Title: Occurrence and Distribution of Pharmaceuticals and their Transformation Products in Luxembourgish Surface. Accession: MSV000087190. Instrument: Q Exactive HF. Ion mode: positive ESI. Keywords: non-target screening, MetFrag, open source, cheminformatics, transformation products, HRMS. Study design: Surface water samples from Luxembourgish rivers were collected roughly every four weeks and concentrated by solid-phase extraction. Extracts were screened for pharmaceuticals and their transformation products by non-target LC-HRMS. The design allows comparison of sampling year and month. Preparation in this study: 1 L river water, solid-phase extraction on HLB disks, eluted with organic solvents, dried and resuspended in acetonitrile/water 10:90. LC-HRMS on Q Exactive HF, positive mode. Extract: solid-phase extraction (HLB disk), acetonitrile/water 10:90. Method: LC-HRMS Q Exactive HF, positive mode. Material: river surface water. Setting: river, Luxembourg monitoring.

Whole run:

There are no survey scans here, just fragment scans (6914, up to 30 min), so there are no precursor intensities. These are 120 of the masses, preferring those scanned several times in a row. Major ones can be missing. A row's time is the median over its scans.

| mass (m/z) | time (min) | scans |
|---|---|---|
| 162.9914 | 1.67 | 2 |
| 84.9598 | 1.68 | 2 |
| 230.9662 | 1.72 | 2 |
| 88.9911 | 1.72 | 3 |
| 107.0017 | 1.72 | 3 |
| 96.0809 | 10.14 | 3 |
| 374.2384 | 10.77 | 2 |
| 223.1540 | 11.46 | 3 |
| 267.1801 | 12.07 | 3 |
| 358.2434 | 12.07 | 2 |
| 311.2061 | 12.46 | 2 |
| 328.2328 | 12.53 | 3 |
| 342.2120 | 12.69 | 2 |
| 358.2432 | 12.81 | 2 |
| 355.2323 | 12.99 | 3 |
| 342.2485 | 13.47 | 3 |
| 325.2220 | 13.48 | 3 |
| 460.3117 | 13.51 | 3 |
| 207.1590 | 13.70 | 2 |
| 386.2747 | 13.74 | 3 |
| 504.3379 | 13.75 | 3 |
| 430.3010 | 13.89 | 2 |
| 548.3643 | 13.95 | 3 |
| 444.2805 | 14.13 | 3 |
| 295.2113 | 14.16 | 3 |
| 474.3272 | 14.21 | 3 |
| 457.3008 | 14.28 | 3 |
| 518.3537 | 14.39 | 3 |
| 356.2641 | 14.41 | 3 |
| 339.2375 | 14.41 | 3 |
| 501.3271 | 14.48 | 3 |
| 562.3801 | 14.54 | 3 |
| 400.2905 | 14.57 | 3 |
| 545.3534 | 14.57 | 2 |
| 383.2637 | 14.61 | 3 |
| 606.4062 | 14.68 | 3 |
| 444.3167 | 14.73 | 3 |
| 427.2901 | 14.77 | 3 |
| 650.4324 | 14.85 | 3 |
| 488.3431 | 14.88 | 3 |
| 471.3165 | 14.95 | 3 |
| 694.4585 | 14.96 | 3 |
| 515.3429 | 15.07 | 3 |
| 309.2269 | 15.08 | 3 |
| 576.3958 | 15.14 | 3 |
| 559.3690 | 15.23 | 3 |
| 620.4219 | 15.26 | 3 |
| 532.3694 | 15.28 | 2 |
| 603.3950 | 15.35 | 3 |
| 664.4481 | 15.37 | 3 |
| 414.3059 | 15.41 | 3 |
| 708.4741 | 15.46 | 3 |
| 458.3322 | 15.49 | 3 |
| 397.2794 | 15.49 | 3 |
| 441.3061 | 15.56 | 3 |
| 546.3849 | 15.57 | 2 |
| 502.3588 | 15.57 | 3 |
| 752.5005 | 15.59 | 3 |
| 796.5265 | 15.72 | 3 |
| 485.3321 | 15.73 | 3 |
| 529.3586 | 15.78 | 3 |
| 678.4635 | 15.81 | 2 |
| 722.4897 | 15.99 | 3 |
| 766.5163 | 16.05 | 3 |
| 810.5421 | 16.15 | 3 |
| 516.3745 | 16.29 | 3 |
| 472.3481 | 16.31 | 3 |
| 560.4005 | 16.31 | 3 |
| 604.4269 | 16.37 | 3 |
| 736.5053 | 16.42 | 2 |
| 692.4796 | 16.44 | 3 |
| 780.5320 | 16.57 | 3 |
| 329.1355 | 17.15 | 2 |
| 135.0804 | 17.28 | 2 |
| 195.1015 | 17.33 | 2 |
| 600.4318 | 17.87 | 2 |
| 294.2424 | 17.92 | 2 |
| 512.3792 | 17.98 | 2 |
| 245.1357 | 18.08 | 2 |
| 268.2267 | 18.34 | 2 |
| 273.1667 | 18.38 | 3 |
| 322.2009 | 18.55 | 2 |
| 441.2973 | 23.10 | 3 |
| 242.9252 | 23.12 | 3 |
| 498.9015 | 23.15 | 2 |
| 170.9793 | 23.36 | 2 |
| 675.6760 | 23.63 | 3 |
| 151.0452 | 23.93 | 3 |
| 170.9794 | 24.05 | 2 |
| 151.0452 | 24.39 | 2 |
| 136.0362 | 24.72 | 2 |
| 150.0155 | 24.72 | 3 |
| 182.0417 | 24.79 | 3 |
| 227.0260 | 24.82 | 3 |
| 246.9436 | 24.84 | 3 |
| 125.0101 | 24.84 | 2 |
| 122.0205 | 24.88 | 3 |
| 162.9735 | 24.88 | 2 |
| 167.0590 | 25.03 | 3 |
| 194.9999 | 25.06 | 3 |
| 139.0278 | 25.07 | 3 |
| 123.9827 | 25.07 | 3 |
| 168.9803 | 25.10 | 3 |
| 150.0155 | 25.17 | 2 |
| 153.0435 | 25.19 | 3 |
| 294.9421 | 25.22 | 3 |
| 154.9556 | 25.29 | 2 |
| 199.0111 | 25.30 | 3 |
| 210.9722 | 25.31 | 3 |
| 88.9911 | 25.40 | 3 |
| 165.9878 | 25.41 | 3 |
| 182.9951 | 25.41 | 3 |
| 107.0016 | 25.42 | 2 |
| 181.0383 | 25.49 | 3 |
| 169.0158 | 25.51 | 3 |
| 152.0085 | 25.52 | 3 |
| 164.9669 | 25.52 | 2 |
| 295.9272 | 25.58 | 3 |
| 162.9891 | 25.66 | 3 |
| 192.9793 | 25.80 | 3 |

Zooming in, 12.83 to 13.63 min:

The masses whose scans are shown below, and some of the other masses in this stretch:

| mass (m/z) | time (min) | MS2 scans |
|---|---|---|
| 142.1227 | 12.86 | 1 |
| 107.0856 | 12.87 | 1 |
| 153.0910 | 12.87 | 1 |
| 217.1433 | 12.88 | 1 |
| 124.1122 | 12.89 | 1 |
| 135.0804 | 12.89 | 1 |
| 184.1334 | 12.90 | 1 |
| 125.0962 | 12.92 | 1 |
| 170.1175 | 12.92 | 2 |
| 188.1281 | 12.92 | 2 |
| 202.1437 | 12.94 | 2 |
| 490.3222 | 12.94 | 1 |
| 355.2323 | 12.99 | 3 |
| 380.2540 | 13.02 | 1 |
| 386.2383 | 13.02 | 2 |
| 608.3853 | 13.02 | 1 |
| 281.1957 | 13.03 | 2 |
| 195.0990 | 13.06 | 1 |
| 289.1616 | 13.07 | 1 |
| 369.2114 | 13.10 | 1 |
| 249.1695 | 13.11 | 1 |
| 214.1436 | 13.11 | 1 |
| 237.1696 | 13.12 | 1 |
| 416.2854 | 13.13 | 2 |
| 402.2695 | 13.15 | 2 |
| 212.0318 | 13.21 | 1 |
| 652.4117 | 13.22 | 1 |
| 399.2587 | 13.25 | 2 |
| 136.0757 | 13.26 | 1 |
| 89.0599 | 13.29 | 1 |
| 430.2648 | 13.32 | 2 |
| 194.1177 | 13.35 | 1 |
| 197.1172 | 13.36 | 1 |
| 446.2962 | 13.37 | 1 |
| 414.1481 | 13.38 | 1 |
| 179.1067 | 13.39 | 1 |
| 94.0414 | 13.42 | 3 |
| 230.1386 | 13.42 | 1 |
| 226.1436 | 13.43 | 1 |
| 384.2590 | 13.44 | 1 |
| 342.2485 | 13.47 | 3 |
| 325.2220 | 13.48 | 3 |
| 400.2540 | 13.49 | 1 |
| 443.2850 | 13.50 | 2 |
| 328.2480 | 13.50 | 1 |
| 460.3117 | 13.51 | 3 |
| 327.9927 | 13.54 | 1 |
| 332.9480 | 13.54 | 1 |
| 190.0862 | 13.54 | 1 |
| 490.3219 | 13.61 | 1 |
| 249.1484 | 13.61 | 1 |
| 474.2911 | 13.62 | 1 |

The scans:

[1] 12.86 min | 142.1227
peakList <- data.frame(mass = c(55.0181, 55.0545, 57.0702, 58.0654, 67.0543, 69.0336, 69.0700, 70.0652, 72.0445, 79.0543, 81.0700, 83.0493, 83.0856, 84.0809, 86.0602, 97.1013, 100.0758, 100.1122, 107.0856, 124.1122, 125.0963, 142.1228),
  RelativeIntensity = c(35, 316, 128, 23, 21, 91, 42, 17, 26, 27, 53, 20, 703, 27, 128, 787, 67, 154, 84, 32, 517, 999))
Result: Composition C8H16NO+; not identified further.
Peak assignments:
  55.0181 C3H3O+
  55.0545 C4H7+
  57.0702 C4H9+
  69.0336 C4H5O+
  69.0700 C5H9+
  81.0700 C6H9+
  83.0856 C6H11+
  86.0602 C4H8NO+
  97.1013 C7H13+
  100.0758 C5H10NO+
  100.1122 C6H14N+
  107.0856 C8H11+
  124.1122 C8H14N+
  125.0963 C8H13O+
  142.1228 precursor

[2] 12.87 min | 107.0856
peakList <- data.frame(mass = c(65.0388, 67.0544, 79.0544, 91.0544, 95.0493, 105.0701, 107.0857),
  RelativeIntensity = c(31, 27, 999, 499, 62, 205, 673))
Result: Composition C8H11+; not identified further.
Peak assignments:
  79.0544 C6H7+
  91.0544 C7H7+
  107.0857 precursor

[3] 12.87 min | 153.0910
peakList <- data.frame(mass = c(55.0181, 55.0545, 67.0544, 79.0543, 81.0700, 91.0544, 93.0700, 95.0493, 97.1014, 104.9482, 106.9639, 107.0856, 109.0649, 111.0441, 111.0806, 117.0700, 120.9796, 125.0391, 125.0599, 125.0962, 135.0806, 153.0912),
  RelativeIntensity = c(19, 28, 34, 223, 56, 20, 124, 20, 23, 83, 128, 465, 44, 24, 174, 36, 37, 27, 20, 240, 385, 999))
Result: Composition C9H13O2+; not identified further. May be an in-source fragment.
Peak assignments:
  55.0181 C3H3O+
  55.0545 C4H7+
  67.0544 C5H7+
  79.0543 C6H7+
  81.0700 C6H9+
  91.0544 C7H7+
  93.0700 C7H9+
  95.0493 C6H7O+
  97.1014 C7H13+
  107.0856 C8H11+
  109.0649 C7H9O+
  111.0441 C6H7O2+
  111.0806 C7H11O+
  117.0700 C9H9+
  125.0599 C7H9O2+
  125.0962 C8H13O+
  135.0806 C9H11O+
  153.0912 precursor

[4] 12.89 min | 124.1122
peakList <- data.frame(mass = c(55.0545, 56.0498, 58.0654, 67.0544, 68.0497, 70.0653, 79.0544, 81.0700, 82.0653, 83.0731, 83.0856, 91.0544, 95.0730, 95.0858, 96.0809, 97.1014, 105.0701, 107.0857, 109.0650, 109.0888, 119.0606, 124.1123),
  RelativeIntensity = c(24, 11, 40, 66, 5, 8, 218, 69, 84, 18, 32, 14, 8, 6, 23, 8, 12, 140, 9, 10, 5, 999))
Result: Composition C8H14N+; not identified further. May be an in-source fragment.
Peak assignments:
  55.0545 C4H7+
  56.0498 C3H6N+
  58.0654 C3H8N+
  67.0544 C5H7+
  79.0544 C6H7+
  81.0700 C6H9+
  82.0653 C5H8N+
  83.0856 C6H11+
  96.0809 C6H10N+
  107.0857 C8H11+
  124.1123 precursor

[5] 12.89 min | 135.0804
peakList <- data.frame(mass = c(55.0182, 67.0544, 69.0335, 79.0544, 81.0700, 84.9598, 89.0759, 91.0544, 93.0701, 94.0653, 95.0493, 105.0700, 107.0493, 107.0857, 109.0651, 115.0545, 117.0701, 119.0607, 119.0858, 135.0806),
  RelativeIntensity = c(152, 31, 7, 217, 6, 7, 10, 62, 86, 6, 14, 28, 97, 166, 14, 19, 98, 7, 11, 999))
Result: Composition C9H11O+; not identified further.
Peak assignments:
  55.0182 C3H3O+
  67.0544 C5H7+
  79.0544 C6H7+
  91.0544 C7H7+
  93.0701 C7H9+
  95.0493 C6H7O+
  105.0700 C8H9+
  107.0493 C7H7O+
  107.0857 C8H11+
  109.0651 C7H9O+
  117.0701 C9H9+
  135.0806 precursor

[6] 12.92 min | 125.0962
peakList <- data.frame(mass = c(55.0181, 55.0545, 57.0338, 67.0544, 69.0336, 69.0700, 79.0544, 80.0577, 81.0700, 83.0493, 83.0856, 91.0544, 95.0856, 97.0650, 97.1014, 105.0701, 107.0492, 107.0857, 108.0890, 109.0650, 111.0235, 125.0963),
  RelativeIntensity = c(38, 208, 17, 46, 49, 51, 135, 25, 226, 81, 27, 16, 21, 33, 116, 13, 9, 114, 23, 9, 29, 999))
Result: Composition C8H13O+; not identified further.
Peak assignments:
  55.0181 C3H3O+
  55.0545 C4H7+
  57.0338 C3H5O+
  67.0544 C5H7+
  69.0336 C4H5O+
  69.0700 C5H9+
  79.0544 C6H7+
  81.0700 C6H9+
  83.0493 C5H7O+
  83.0856 C6H11+
  91.0544 C7H7+
  95.0856 C7H11+
  97.0650 C6H9O+
  97.1014 C7H13+
  107.0857 C8H11+
  125.0963 precursor

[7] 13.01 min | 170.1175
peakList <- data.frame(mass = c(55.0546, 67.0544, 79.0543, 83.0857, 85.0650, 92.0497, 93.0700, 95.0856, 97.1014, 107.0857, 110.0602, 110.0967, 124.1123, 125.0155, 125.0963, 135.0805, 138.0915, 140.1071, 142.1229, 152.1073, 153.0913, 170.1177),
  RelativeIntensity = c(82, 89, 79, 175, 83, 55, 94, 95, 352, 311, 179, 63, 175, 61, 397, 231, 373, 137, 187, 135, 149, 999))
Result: Composition C9H16NO2+; not identified further.
Peak assignments:
  55.0546 C4H7+
  67.0544 C5H7+
  79.0543 C6H7+
  83.0857 C6H11+
  85.0650 C5H9O+
  92.0497 C6H6N+
  93.0700 C7H9+
  95.0856 C7H11+
  97.1014 C7H13+
  107.0857 C8H11+
  110.0602 C6H8NO+
  110.0967 C7H12N+
  124.1123 C8H14N+
  125.0963 C8H13O+
  135.0805 C9H11O+
  138.0915 C8H12NO+
  140.1071 C8H14NO+
  142.1229 C8H16NO+
  152.1073 C9H14NO+
  153.0913 C9H13O2+
  170.1177 precursor

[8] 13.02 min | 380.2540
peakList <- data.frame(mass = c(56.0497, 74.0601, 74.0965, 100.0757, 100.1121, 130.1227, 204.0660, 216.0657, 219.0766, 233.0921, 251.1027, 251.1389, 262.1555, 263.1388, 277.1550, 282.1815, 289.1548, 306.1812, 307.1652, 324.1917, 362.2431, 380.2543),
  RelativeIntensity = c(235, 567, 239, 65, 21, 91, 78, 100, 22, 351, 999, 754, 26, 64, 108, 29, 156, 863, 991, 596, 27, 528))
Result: Neutral formula C20H33N3O4 ([M+H]+); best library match Celiprolol, SMILES CCN(CC)C(=O)Nc1ccc(OCC(O)CNC(C)(C)C)c(C(C)=O)c1. Isomers are not excluded.
Peak assignments:
  56.0497 C3H6N+
  74.0601 C3H8NO+
  74.0965 C4H12N+
  100.0757 C5H10NO+
  130.1227 C7H16NO+
  204.0660 C11H10NO3+
  251.1027 C12H15N2O4+
  251.1389 C13H19N2O3+
  262.1555 C14H20N3O2+
  263.1388 C14H19N2O3+
  277.1550 C15H21N2O3+
  282.1815 C14H24N3O3+
  306.1812 C16H24N3O3+
  307.1652 C16H23N2O4+
  324.1917 C16H26N3O4+
  362.2431 C20H32N3O3+
  380.2543 precursor

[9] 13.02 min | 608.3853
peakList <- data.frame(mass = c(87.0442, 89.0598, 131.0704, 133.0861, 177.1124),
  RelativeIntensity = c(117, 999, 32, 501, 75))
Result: [M+NH4]+ of C26H54O14. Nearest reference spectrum HO-PEG13-OH, C(COCCOCCOCCOCCOCCOCCOCCOCCO)OCCOCCOCCOCCO; the fit is partial, so an isomer is as likely.
Peak assignments:
  87.0442 C4H7O2+
  89.0598 C4H9O2+
  133.0861 C6H13O3+
  177.1124 C8H17O4+

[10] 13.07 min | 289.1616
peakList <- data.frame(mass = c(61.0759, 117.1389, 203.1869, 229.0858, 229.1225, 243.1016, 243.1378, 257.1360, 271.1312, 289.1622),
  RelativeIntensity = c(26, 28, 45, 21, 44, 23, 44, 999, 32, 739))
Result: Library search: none. No confident formula. Mass differences fit CH4O to 257.1360.

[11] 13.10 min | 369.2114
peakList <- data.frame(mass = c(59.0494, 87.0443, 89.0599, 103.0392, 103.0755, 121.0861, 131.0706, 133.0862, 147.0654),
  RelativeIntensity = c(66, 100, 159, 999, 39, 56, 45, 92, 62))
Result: Tentative composition C16H33O9+.
Peak assignments:
  59.0494 C3H7O+
  87.0443 C4H7O2+
  89.0599 C4H9O2+
  103.0392 C4H7O3+
  121.0861 C5H13O3+
  131.0706 C6H11O3+
  133.0862 C6H13O3+
  147.0654 C6H11O4+

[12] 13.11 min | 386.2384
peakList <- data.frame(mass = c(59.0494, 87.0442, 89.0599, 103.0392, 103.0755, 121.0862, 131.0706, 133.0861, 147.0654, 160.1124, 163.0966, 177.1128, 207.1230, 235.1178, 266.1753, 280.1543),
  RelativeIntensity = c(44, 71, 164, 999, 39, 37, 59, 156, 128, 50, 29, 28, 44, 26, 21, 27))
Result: C16H36NO9+; most likely C16H32O9 as [M+NH4]+. No structure assigned.
Peak assignments:
  59.0494 C3H7O+
  87.0442 C4H7O2+
  89.0599 C4H9O2+
  103.0392 C4H7O3+
  131.0706 C6H11O3+
  133.0861 C6H13O3+
  147.0654 C6H11O4+
  160.1124 C11H14N+
  207.1230 C9H19O5+

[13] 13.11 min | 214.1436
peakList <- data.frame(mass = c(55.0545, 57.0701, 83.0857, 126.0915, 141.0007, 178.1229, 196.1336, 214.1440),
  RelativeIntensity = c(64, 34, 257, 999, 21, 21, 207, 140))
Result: Composition C11H20NO3+; not identified further.
Peak assignments:
  55.0545 C4H7+
  83.0857 C6H11+
  126.0915 C7H12NO+
  196.1336 C11H18NO2+
  214.1440 precursor

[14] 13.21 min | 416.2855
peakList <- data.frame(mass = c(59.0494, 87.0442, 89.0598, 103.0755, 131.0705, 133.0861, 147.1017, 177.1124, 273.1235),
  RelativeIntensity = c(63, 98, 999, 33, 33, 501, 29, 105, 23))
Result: C18H42NO9+; most likely C18H38O9 as [M+NH4]+. No structure assigned. Likely class: Organooxygen compounds.
Peak assignments:
  59.0494 C3H7O+
  87.0442 C4H7O2+
  89.0598 C4H9O2+
  133.0861 C6H13O3+
  177.1124 C8H17O4+
Chance of each structure for C18H38O9 [M+NH4]+:
  CC(O)COC(C)COCCOCCOCCOCCOCCOCCO (in silico) 0.13
  COCCOCCOCCOCCOCCOCCOCCOCCCO 0.05
  COCCOCCOCCOCCOCCOCCOCCOCCOC 0.05
  CC(CO)OCC(C)OCCOCCOCCOCCOCCOCCO (in silico) 0.03
  other 0.74

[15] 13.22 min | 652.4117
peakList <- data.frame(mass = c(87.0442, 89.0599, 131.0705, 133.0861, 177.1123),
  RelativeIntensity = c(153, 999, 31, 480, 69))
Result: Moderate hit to HO-PEG14-OH, OCCOCCOCCOCCOCCOCCOCCOCCOCCOCCOCCOCCOCCOCCO; C28H58O15 as [M+NH4]+. The formula is firmer than the structure.
Peak assignments:
  87.0442 C4H7O2+
  89.0599 C4H9O2+
  131.0705 C6H11O3+
  133.0861 C6H13O3+
  177.1123 C8H17O4+

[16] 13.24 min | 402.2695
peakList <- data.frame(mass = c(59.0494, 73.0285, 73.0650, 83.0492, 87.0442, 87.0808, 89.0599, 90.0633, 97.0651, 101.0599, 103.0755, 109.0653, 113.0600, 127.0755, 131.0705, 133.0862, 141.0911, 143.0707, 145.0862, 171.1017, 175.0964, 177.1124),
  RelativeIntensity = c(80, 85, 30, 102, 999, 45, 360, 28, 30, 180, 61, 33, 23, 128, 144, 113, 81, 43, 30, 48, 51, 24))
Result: C17H40NO9+; most likely C17H36O9 as [M+NH4]+. No structure assigned.
Peak assignments:
  59.0494 C3H7O+
  73.0285 C3H5O2+
  83.0492 C5H7O+
  87.0442 C4H7O2+
  87.0808 C5H11O+
  89.0599 C4H9O2+
  101.0599 C5H9O2+
  103.0755 C5H11O2+
  127.0755 C7H11O2+
  131.0705 C6H11O3+
  133.0862 C6H13O3+
  141.0911 C8H13O2+
  143.0707 C7H11O3+
  171.1017 C9H15O3+
  175.0964 C8H15O4+

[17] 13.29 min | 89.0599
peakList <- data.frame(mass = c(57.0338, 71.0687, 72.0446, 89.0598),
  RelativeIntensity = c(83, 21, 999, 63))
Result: Tentative composition C4H9O2+. Some main peaks are unassigned, so the spectrum may be mixed.

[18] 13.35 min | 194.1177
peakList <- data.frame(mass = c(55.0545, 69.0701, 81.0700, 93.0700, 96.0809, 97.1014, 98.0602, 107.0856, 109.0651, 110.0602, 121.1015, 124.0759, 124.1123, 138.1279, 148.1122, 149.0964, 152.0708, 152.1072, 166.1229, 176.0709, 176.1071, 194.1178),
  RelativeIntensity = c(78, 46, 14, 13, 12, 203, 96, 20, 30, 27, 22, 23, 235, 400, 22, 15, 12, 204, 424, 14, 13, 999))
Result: Composition C11H16NO2+; not identified further.
Peak assignments:
  55.0545 C4H7+
  69.0701 C5H9+
  97.1014 C7H13+
  98.0602 C5H8NO+
  107.0856 C8H11+
  109.0651 C7H9O+
  110.0602 C6H8NO+
  121.1015 C9H13+
  124.0759 C7H10NO+
  124.1123 C8H14N+
  138.1279 C9H16N+
  148.1122 C10H14N+
  152.1072 C9H14NO+
  166.1229 C10H16NO+
  194.1178 precursor

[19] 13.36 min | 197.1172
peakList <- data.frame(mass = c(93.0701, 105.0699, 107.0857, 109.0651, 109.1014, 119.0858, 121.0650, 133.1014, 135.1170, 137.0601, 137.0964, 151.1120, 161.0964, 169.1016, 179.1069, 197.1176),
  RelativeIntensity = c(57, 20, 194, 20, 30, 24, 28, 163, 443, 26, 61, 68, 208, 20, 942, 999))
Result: [M+H]+, C11H16O3, CC1(C)CC(O)CC2(C)OC(=O)C=C12, Loliolide [level 2].
Peak assignments:
  93.0701 C7H9+
  105.0699 C8H9+
  107.0857 C8H11+
  109.0651 C7H9O+
  109.1014 C8H13+
  119.0858 C9H11+
  121.0650 C8H9O+
  133.1014 C10H13+
  135.1170 C10H15+
  137.0601 C8H9O2+
  137.0964 C9H13O+
  151.1120 C10H15O+
  161.0964 C11H13O+
  179.1069 C11H15O2+
  197.1176 precursor

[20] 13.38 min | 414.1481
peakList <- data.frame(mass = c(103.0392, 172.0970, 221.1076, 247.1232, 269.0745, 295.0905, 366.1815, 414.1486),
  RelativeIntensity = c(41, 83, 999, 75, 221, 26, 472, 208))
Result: C21H24N3O4S+; most likely C21H23N3O4S as [M+H]+. No structure assigned. Likely class: Benzothiazepines.
Peak assignments:
  103.0392 C4H7O3+
  172.0970 C8H14NO3+
  221.1076 C15H13N2+
  247.1232 C17H15N2+
  269.0745 C15H13N2OS+
  366.1815 C21H24N3O3+
  414.1486 precursor
Chance of each structure for C21H23N3O4S [M+H]+:
  O=C(O)COCCN1CCN(C2=Nc3ccccc3S(=O)c3ccccc32)CC1 (in silico) 0.20
  other 0.80

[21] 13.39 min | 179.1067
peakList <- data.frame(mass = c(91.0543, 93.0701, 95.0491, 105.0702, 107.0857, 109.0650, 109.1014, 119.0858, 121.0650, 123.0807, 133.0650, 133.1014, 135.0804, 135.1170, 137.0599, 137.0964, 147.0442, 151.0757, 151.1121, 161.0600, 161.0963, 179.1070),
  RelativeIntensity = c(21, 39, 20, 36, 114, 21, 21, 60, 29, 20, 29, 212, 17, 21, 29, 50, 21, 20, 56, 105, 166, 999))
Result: Elutes with scan 19, and together they fit one molecule, C11H16O3, as [M+H]+ there and [M+H-H2O]+ here. That would make the ion C11H15O2+.
Peak assignments:
  91.0543 C7H7+
  93.0701 C7H9+
  95.0491 C6H7O+
  105.0702 C8H9+
  107.0857 C8H11+
  109.0650 C7H9O+
  109.1014 C8H13+
  119.0858 C9H11+
  121.0650 C8H9O+
  123.0807 C8H11O+
  133.0650 C9H9O+
  133.1014 C10H13+
  135.0804 C9H11O+
  135.1170 C10H15+
  137.0599 C8H9O2+
  137.0964 C9H13O+
  151.0757 C9H11O2+
  151.1121 C10H15O+
  161.0963 C11H13O+
  179.1070 precursor

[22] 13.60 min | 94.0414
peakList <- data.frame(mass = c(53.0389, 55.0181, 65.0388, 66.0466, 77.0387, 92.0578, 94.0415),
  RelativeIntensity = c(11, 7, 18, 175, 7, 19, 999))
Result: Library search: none. No confident formula. Mass differences fit CO to 66.0466. Small ions: 65.0388 C5H5+, 53.0389 C4H5+.

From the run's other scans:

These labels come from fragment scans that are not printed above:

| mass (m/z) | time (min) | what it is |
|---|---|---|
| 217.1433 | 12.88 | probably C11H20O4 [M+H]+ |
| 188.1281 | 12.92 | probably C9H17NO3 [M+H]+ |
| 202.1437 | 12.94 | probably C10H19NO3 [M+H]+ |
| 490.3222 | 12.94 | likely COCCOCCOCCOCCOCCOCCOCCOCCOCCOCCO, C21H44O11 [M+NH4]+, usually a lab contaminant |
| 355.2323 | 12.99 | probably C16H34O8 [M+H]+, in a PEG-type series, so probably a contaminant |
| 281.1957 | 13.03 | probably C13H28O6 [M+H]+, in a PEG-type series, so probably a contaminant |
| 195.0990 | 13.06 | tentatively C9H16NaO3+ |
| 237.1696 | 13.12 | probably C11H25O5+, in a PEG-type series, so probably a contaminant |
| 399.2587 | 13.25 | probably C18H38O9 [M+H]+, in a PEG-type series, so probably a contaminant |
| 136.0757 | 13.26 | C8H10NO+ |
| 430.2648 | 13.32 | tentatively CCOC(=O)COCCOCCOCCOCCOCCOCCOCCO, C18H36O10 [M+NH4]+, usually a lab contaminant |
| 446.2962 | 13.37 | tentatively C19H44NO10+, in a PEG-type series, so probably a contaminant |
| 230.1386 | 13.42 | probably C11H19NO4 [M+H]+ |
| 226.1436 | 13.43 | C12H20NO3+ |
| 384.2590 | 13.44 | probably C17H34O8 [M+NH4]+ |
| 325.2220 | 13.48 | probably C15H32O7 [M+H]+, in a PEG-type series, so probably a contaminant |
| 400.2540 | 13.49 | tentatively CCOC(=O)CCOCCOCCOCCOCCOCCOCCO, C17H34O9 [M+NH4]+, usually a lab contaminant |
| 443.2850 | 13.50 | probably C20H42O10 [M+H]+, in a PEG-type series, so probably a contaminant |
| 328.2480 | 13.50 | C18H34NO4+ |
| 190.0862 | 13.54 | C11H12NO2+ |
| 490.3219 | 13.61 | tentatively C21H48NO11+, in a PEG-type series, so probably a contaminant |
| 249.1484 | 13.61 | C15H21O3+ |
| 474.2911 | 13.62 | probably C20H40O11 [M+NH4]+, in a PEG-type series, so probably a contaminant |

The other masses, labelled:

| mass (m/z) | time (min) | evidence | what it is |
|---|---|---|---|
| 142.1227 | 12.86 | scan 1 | C8H16NO+ |
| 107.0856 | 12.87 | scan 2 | C8H11+ |
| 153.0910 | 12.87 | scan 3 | C9H13O2+ |
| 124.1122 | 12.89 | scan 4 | C8H14N+ |
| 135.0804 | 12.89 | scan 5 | C9H11O+ |
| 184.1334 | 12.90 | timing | probably [M+H-H2O]+ of the molecule that gives 202.1437 (C10H19NO3) |
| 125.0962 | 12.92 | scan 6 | C8H13O+ |
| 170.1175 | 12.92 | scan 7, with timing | probably [M+H-H2O]+ of the molecule that gives 188.1281 (C9H17NO3) |
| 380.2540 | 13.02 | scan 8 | putatively Celiprolol, C20H33N3O4 [M+H]+ |
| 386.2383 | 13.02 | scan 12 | probably C16H32O9 [M+NH4]+, in a PEG-type series, so probably a contaminant |
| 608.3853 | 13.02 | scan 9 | tentatively HO-PEG13-OH or an isomer, C26H54O14 [M+NH4]+, usually a lab contaminant |
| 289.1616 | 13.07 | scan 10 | unknown |
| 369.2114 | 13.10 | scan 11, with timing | probably [M+H]+ of the molecule that gives 386.2383 (C16H32O9), in a PEG-type series, so probably a contaminant |
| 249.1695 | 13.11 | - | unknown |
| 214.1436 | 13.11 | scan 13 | C11H20NO3+ |
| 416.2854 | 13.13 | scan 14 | probably C18H38O9 [M+NH4]+, in a PEG-type series, so probably a contaminant |
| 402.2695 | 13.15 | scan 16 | probably C17H36O9 [M+NH4]+, in a PEG-type series, so probably a contaminant |
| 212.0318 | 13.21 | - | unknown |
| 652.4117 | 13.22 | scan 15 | tentatively HO-PEG14-OH or an isomer, C28H58O15 [M+NH4]+, usually a lab contaminant |
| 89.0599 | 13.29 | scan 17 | tentatively C4H9O2+ (the spectrum may be mixed) |
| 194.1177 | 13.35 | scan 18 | C11H16NO2+ |
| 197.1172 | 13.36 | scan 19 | putatively Loliolide, C11H16O3 [M+H]+ |
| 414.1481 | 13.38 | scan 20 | probably C21H23N3O4S [M+H]+ |
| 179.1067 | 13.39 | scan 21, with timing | probably [M+H-H2O]+ of the molecule that gives 197.1172 (putatively Loliolide) |
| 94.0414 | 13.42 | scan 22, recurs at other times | unknown (perhaps background, or a peak's tail) |
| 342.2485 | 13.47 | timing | probably [M+NH4]+ of the molecule that gives 325.2220 (C15H32O7), in a PEG-type series, so probably a contaminant |
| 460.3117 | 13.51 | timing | probably [M+NH4]+ of the molecule that gives 443.2850 (C20H42O10), in a PEG-type series, so probably a contaminant |
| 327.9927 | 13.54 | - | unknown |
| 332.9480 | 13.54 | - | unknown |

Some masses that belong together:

- At 12.92 min, 2 masses probably come from one molecule, C9H17NO3: 188.1281 [M+H]+ and 170.1175 [M+H-H2O]+.
- At 12.94 min, 2 masses probably come from one molecule, C10H19NO3: 202.1437 [M+H]+ and 184.1334 [M+H-H2O]+.
- At 13.02 min, 2 masses probably come from one molecule, C16H32O9, in a PEG-type series, so probably a contaminant: 386.2383 [M+NH4]+ and 369.2114 [M+H]+.
- At 13.36 min, 2 masses probably come from one molecule, putatively Loliolide (C11H16O3): 197.1172 [M+H]+ and 179.1067 [M+H-H2O]+.
- At 13.48 min, 2 masses probably come from one molecule, C15H32O7, in a PEG-type series, so probably a contaminant: 325.2220 [M+H]+ and 342.2485 [M+NH4]+.
- At 13.50 min, 2 masses probably come from one molecule, C20H42O10, in a PEG-type series, so probably a contaminant: 443.2850 [M+H]+ and 460.3117 [M+NH4]+.